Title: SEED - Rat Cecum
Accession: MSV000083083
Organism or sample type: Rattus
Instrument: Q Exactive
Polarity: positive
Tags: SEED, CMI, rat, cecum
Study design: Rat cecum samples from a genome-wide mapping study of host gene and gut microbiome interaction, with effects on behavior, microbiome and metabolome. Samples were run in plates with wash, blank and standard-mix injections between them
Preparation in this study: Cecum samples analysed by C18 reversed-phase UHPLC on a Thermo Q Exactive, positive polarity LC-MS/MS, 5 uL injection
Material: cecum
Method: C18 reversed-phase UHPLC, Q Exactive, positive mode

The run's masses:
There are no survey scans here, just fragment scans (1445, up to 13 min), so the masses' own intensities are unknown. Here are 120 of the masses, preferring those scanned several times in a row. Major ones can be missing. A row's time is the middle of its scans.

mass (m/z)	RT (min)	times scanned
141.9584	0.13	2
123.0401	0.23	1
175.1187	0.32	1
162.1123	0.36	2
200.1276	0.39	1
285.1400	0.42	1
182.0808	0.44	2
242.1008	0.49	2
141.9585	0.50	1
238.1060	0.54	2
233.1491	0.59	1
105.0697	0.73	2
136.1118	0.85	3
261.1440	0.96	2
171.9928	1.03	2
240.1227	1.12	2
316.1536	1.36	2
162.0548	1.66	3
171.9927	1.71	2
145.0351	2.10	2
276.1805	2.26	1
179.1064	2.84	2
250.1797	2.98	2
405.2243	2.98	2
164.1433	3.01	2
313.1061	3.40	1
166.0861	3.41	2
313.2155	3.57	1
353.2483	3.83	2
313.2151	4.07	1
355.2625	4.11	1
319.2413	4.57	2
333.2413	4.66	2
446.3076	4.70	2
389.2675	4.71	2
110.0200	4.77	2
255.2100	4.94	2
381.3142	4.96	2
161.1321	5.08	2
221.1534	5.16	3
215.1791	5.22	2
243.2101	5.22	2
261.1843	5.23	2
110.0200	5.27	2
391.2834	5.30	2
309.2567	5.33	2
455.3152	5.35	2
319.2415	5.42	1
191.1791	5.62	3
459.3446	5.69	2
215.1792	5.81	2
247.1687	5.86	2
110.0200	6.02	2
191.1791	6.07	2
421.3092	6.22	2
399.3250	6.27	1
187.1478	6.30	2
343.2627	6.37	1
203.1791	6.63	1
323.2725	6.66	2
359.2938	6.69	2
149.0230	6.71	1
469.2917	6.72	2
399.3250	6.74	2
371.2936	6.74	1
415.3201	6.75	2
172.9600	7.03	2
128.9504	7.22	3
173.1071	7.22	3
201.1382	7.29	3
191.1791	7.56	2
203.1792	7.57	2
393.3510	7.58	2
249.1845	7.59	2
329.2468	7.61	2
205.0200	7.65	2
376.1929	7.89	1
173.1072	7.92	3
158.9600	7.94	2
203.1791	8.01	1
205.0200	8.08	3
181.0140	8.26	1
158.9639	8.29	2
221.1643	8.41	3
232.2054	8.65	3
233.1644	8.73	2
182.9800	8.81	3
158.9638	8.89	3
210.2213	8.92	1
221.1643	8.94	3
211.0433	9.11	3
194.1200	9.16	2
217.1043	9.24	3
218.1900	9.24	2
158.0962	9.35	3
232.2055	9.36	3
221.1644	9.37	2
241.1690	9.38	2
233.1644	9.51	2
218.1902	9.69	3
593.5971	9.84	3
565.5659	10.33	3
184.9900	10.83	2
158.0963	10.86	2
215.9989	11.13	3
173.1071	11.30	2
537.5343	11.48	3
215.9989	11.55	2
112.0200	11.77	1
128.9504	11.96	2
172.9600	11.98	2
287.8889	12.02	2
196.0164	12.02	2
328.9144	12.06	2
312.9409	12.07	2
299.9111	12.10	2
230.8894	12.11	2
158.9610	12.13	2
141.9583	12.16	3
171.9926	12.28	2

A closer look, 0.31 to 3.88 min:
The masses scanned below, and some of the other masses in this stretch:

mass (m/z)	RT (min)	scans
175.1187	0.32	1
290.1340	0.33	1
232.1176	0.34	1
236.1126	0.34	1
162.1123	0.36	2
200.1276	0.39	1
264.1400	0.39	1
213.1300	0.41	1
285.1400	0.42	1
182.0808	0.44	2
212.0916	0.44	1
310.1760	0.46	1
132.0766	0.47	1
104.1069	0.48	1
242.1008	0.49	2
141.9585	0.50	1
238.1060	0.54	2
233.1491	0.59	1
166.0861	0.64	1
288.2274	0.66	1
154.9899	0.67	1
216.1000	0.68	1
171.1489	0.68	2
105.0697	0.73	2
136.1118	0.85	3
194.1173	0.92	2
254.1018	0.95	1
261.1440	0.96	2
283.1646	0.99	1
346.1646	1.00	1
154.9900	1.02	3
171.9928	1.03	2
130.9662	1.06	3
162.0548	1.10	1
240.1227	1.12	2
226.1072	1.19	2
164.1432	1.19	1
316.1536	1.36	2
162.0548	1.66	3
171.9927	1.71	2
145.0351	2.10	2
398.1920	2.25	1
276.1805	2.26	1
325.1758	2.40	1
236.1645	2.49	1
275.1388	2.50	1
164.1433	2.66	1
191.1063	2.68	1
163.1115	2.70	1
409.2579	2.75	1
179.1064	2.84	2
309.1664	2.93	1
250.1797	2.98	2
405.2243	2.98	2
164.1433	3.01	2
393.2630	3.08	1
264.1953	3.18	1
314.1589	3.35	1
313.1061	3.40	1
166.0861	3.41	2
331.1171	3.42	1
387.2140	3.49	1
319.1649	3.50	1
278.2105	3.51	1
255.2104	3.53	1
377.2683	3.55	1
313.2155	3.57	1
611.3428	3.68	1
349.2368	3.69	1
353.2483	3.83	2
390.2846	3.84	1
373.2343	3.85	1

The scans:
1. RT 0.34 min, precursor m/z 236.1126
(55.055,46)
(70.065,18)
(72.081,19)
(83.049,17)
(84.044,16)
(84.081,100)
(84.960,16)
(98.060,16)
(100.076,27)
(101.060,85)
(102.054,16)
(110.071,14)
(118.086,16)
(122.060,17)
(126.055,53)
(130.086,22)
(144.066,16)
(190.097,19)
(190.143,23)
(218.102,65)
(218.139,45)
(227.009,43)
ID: Likely formula C9H17NO6 ([M+H]+, ion C9H18NO6+). (p = 0.94).
Possible structures for C9H17NO6 [M+H]+ (probability): CCC(=O)NC1C(O)OC(CO)C(O)C1O: 18% | COC1C(O)C(CO)OC(O)C1NC(C)=O: 10% | COC1C(CO)OC(O)C(NC(C)=O)C1O: 4% | CCC(=O)NC(C=O)C(O)C(O)C(O)CO: 3% | something else: 65%

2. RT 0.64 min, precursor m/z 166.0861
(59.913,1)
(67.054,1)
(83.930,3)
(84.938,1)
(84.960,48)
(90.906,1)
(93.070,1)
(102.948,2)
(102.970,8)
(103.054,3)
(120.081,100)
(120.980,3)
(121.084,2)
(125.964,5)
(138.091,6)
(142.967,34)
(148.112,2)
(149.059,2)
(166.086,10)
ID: Neutral losses: CH2O2 to 120.081. Fragment formulas: 138.091 C8H12NO+, 120.081 C8H10N+. [M+H]+ of C9H11NO2, probably Phenylalanine, NC(Cc1ccccc1)C(=O)O. (p = 0.86). Class: Carboxylic acids and derivatives.
Possible structures for C9H11NO2 [M+H]+ (probability): Phenylalanine, NC(Cc1ccccc1)C(=O)O: 86% | something else: 14%

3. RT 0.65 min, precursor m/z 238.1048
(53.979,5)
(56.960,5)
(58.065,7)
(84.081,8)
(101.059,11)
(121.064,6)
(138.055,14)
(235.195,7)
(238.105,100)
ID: The ion is C10H17NNaO4+. (p = 0.90) Class: Carboxylic acids and derivatives. Another ion of the same compound would help confirm this.

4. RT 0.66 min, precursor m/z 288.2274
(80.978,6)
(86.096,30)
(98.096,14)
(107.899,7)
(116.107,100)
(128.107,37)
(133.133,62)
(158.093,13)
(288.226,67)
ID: Candidate ion formulas, none certain: C14H30N3O3+ 0.84. The first would be C14H29N3O3 as [M+H]+. Under C14H30N3O3+: peaks explained: 158.093 C6H12N3O2+, 133.133 C6H17N2O+, 128.107 C7H14NO+, 116.107 C6H14NO+, 98.096 C6H12N+, 86.096 C5H12N+. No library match.

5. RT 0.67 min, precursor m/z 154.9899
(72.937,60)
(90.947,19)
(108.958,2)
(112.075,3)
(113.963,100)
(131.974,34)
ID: Reads as inorganic or metal-containing ion. (p = 0.80)

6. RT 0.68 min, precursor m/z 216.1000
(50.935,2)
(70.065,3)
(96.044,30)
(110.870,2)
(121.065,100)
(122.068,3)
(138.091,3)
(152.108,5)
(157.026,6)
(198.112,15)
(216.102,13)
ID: Likely formula C13H13NO2 ([M+H]+, ion C13H14NO2+). (p = 0.86)

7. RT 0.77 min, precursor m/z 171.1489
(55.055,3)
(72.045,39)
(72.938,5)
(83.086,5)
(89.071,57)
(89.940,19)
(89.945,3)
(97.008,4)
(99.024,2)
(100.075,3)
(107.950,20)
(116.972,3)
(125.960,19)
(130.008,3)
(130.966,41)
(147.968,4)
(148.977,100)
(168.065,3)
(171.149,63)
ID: Fragments: 89.071 C3H9N2O+, 83.086 C6H11+, 72.045 C3H6NO+. Ion formula probably C9H19N2O+. Much of the strong signal is not assigned to this ion.

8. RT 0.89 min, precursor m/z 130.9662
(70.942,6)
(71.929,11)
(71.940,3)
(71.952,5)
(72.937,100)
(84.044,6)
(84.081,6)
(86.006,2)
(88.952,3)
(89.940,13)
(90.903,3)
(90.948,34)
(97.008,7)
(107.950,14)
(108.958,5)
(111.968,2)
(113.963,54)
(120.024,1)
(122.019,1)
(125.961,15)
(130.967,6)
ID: Reads as inorganic or metal-containing ion. (p = 0.80)

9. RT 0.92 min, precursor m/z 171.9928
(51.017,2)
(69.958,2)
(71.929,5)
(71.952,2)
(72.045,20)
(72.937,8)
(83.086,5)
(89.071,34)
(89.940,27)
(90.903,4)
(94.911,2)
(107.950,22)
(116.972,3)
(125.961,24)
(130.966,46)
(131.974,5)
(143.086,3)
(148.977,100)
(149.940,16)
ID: Reads as inorganic or metal-containing ion. (p = 0.80)

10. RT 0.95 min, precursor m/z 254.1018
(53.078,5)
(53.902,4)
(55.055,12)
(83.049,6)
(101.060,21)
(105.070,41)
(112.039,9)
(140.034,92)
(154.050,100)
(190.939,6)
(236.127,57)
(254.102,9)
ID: Likely formula C12H15NO5 ([M+H]+, ion C12H16NO5+). (p = 0.81)

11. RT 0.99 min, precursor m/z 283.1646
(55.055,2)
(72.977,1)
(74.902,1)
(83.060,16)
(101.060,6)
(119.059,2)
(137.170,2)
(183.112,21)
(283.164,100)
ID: Ion formula probably C14H23N2O4+. (p = 0.62).
Possible structures for C14H23N2O4 [M]+ (probability): Cc1n(CCCCC(=O)O)cc[n+]1CCCCC(=O)O (in silico): 16% | something else: 84%

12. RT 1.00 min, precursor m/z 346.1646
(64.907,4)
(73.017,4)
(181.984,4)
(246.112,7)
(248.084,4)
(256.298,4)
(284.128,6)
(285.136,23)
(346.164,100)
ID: Ion formula probably C19H24NO5+. This scan alone may not settle the call. (p = 0.70).
Possible structures for C19H23NO5 [M+H]+ (probability): Tretoquinol, COc1cc(CC2NCCc3cc(O)c(O)cc32)cc(OC)c1OC: 12% | something else: 88%

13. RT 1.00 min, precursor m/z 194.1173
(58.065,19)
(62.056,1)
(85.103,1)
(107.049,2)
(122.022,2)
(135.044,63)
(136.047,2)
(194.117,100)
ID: Neutral losses: C3H9N to 135.044. [M]+ of C11H16NO2; best candidate, uncertain: (4-carboxyphenyl)methyl-trimethylazanium, C[N+](C)(C)Cc1ccc(C(=O)O)cc1. (p = 0.58).
Possible structures for C11H16NO2 [M]+ (probability): (4-carboxyphenyl)methyl-trimethylazanium, C[N+](C)(C)Cc1ccc(C(=O)O)cc1: 58% | (3-carboxyphenyl)methyl-trimethylazanium, C[N+](C)(C)Cc1cccc(C(=O)O)c1: 6% | something else: 36%

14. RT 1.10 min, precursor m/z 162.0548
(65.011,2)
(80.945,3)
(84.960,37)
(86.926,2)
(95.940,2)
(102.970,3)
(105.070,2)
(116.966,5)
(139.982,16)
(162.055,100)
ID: The ion is C9H8NO2+. This scan alone may not settle the call.

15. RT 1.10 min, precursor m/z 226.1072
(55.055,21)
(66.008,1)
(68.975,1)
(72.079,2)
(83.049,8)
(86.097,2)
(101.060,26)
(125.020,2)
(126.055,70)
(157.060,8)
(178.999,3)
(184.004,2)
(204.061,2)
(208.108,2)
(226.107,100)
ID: Ion formula probably C11H16NO4+. (p = 0.63).
Possible structures for C11H15NO4 [M+H]+ (probability): 5-(3-hydroxy-2-methyl-4-oxo-1-pyridinyl)pentanoic acid, Cc1c(O)c(=O)ccn1CCCCC(=O)O: 35% | something else: 65%

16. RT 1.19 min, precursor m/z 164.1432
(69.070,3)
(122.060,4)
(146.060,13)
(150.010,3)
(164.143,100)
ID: Ion formula probably C11H18N+.

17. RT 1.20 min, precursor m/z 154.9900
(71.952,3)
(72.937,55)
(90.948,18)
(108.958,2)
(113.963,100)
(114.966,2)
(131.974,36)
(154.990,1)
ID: Reads as inorganic or metal-containing ion. (p = 0.80)

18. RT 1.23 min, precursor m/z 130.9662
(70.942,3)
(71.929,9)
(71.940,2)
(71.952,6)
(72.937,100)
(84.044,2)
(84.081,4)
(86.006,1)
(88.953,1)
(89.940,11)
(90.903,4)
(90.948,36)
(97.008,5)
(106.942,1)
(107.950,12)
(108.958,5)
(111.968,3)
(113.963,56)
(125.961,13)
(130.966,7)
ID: Reads as inorganic or metal-containing ion. (p = 0.80)

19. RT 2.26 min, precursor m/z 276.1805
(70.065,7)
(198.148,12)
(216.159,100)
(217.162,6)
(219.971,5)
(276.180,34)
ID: Likely formula C13H25NO5 ([M+H]+, ion C13H26NO5+). (p = 0.95)

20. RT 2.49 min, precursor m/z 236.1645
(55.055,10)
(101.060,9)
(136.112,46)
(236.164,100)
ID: Assigned ions: 136.112 C9H14N+, 101.060 C5H9O2+, 55.055 C4H7+. The ion is C14H22NO2+. (p = 1.00)

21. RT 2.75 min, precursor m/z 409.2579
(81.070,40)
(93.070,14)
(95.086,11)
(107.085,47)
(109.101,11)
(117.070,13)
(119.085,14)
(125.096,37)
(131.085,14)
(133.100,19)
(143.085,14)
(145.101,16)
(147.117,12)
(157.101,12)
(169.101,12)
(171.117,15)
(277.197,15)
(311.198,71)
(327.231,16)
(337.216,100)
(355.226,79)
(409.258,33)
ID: Assigned product ions: 355.226 C23H31O3+, 337.216 C23H29O2+, 107.085 C8H11+, 81.070 C6H9+. Likely formula C23H36O6 ([M+H]+, ion C23H37O6+). (p = 0.91) Class: Steroids and steroid derivatives.

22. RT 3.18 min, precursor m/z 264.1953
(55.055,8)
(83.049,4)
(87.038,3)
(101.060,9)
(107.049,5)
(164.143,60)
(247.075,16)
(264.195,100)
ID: The ion is C16H26NO2+. (p = 0.99)

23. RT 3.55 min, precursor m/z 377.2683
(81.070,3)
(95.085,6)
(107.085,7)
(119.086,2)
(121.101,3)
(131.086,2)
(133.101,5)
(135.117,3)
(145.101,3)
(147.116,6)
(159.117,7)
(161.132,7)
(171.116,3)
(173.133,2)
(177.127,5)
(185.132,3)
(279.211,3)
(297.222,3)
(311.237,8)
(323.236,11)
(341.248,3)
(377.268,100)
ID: Peaks explained: 323.236 C23H31O+, 311.237 C22H31O+, 161.132 C12H17+. Likely formula C23H36O4 ([M+H]+, ion C23H37O4+). (p = 0.81)

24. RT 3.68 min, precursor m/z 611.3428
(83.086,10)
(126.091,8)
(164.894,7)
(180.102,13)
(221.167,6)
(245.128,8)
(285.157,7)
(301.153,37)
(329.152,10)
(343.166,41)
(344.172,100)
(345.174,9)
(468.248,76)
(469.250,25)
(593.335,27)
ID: Likely formula C33H46N4O7 ([M+H]+, ion C33H47N4O7+). (p = 0.96) Class: Tetrapyrroles and derivatives.

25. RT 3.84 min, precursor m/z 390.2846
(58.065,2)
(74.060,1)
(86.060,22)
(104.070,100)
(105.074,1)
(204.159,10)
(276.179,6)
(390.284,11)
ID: Assigned product ions: 104.070 C4H10NO2+, 86.060 C4H8NO+. Precursor ion composition C20H40NO6+; no structure assigned.

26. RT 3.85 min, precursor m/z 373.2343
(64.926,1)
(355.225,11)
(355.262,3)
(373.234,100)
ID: The ion is C21H34NaO4+. (p = 0.95).
Possible structures for C21H34O4 [M+Na]+ (probability): CCCCCC(C)(O)C=CC1CCC(=O)C1CC=CCCCC(=O)O: 22% | CCCCCC(C)(O)C=CC1C(O)=CC(O)C1CC=CCCCC=O: 7% | something else: 71%

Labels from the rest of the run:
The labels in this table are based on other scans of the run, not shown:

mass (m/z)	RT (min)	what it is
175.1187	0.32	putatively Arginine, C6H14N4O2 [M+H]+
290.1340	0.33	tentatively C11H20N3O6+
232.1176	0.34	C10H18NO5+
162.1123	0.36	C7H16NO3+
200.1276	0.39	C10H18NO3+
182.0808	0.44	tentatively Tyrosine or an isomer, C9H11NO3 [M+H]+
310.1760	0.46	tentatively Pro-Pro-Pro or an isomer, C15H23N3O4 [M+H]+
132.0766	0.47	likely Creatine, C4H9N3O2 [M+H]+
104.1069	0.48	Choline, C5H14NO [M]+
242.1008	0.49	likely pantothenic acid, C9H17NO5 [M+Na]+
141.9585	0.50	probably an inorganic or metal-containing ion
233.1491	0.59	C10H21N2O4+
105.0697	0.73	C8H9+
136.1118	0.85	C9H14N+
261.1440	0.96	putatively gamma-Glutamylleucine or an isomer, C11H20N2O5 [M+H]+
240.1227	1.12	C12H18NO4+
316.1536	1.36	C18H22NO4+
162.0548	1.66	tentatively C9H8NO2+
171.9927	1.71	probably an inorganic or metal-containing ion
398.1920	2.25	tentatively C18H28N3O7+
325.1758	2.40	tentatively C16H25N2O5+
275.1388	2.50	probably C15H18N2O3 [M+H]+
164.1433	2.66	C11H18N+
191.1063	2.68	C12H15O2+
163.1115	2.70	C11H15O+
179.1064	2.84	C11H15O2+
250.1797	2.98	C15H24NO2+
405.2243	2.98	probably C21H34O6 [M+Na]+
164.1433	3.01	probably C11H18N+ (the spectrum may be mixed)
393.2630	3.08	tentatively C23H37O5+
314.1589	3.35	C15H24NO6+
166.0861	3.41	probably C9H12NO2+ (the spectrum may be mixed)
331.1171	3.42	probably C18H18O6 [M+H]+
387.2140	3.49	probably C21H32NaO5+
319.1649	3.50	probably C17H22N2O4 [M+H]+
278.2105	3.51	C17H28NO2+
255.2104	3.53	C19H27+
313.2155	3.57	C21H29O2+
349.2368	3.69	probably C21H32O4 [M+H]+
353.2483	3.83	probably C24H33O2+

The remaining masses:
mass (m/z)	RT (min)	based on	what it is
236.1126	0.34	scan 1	probably C9H17NO6 [M+H]+
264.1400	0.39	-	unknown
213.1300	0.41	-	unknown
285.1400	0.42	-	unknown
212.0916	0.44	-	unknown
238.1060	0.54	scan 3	probably C10H17NNaO4+
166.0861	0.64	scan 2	likely Phenylalanine, C9H11NO2 [M+H]+
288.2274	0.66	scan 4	unknown
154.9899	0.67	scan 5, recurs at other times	probably an inorganic or metal-containing ion (perhaps background, or a peak's tail)
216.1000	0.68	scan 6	probably C13H13NO2 [M+H]+
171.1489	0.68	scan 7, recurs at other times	tentatively C9H19N2O+ (the spectrum may be mixed) (perhaps background, or a peak's tail)
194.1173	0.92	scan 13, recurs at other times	tentatively (4-carboxyphenyl)methyl-trimethylazanium, C11H16NO2 [M]+, usually a lab contaminant (perhaps background, or a peak's tail)
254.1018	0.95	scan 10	probably C12H15NO5 [M+H]+
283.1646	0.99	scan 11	tentatively C14H23N2O4+
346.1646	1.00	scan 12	tentatively C19H24NO5+
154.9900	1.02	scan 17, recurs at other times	probably an inorganic or metal-containing ion (perhaps background, or a peak's tail)
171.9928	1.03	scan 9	probably an inorganic or metal-containing ion
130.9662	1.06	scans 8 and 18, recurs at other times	probably an inorganic or metal-containing ion (perhaps background, or a peak's tail)
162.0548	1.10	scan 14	probably C9H8NO2+
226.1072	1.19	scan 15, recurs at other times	tentatively C11H16NO4+ (perhaps background, or a peak's tail)
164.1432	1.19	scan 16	tentatively C11H18N+
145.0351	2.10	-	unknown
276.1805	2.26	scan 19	probably C13H25NO5 [M+H]+
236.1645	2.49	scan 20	C14H22NO2+
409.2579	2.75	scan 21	probably C23H36O6 [M+H]+
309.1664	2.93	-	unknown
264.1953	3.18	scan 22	C16H26NO2+
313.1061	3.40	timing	probably [M+H-H2O]+ of the molecule that gives 331.1171 (C18H18O6)
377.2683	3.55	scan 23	probably C23H36O4 [M+H]+
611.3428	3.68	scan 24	probably C33H46N4O7 [M+H]+
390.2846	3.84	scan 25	C20H40NO6+
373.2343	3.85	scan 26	C21H34NaO4+

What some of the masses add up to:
- At 3.42 min, 2 masses probably come from one molecule, C18H18O6: 331.1171 [M+H]+ and 313.1061 [M+H-H2O]+.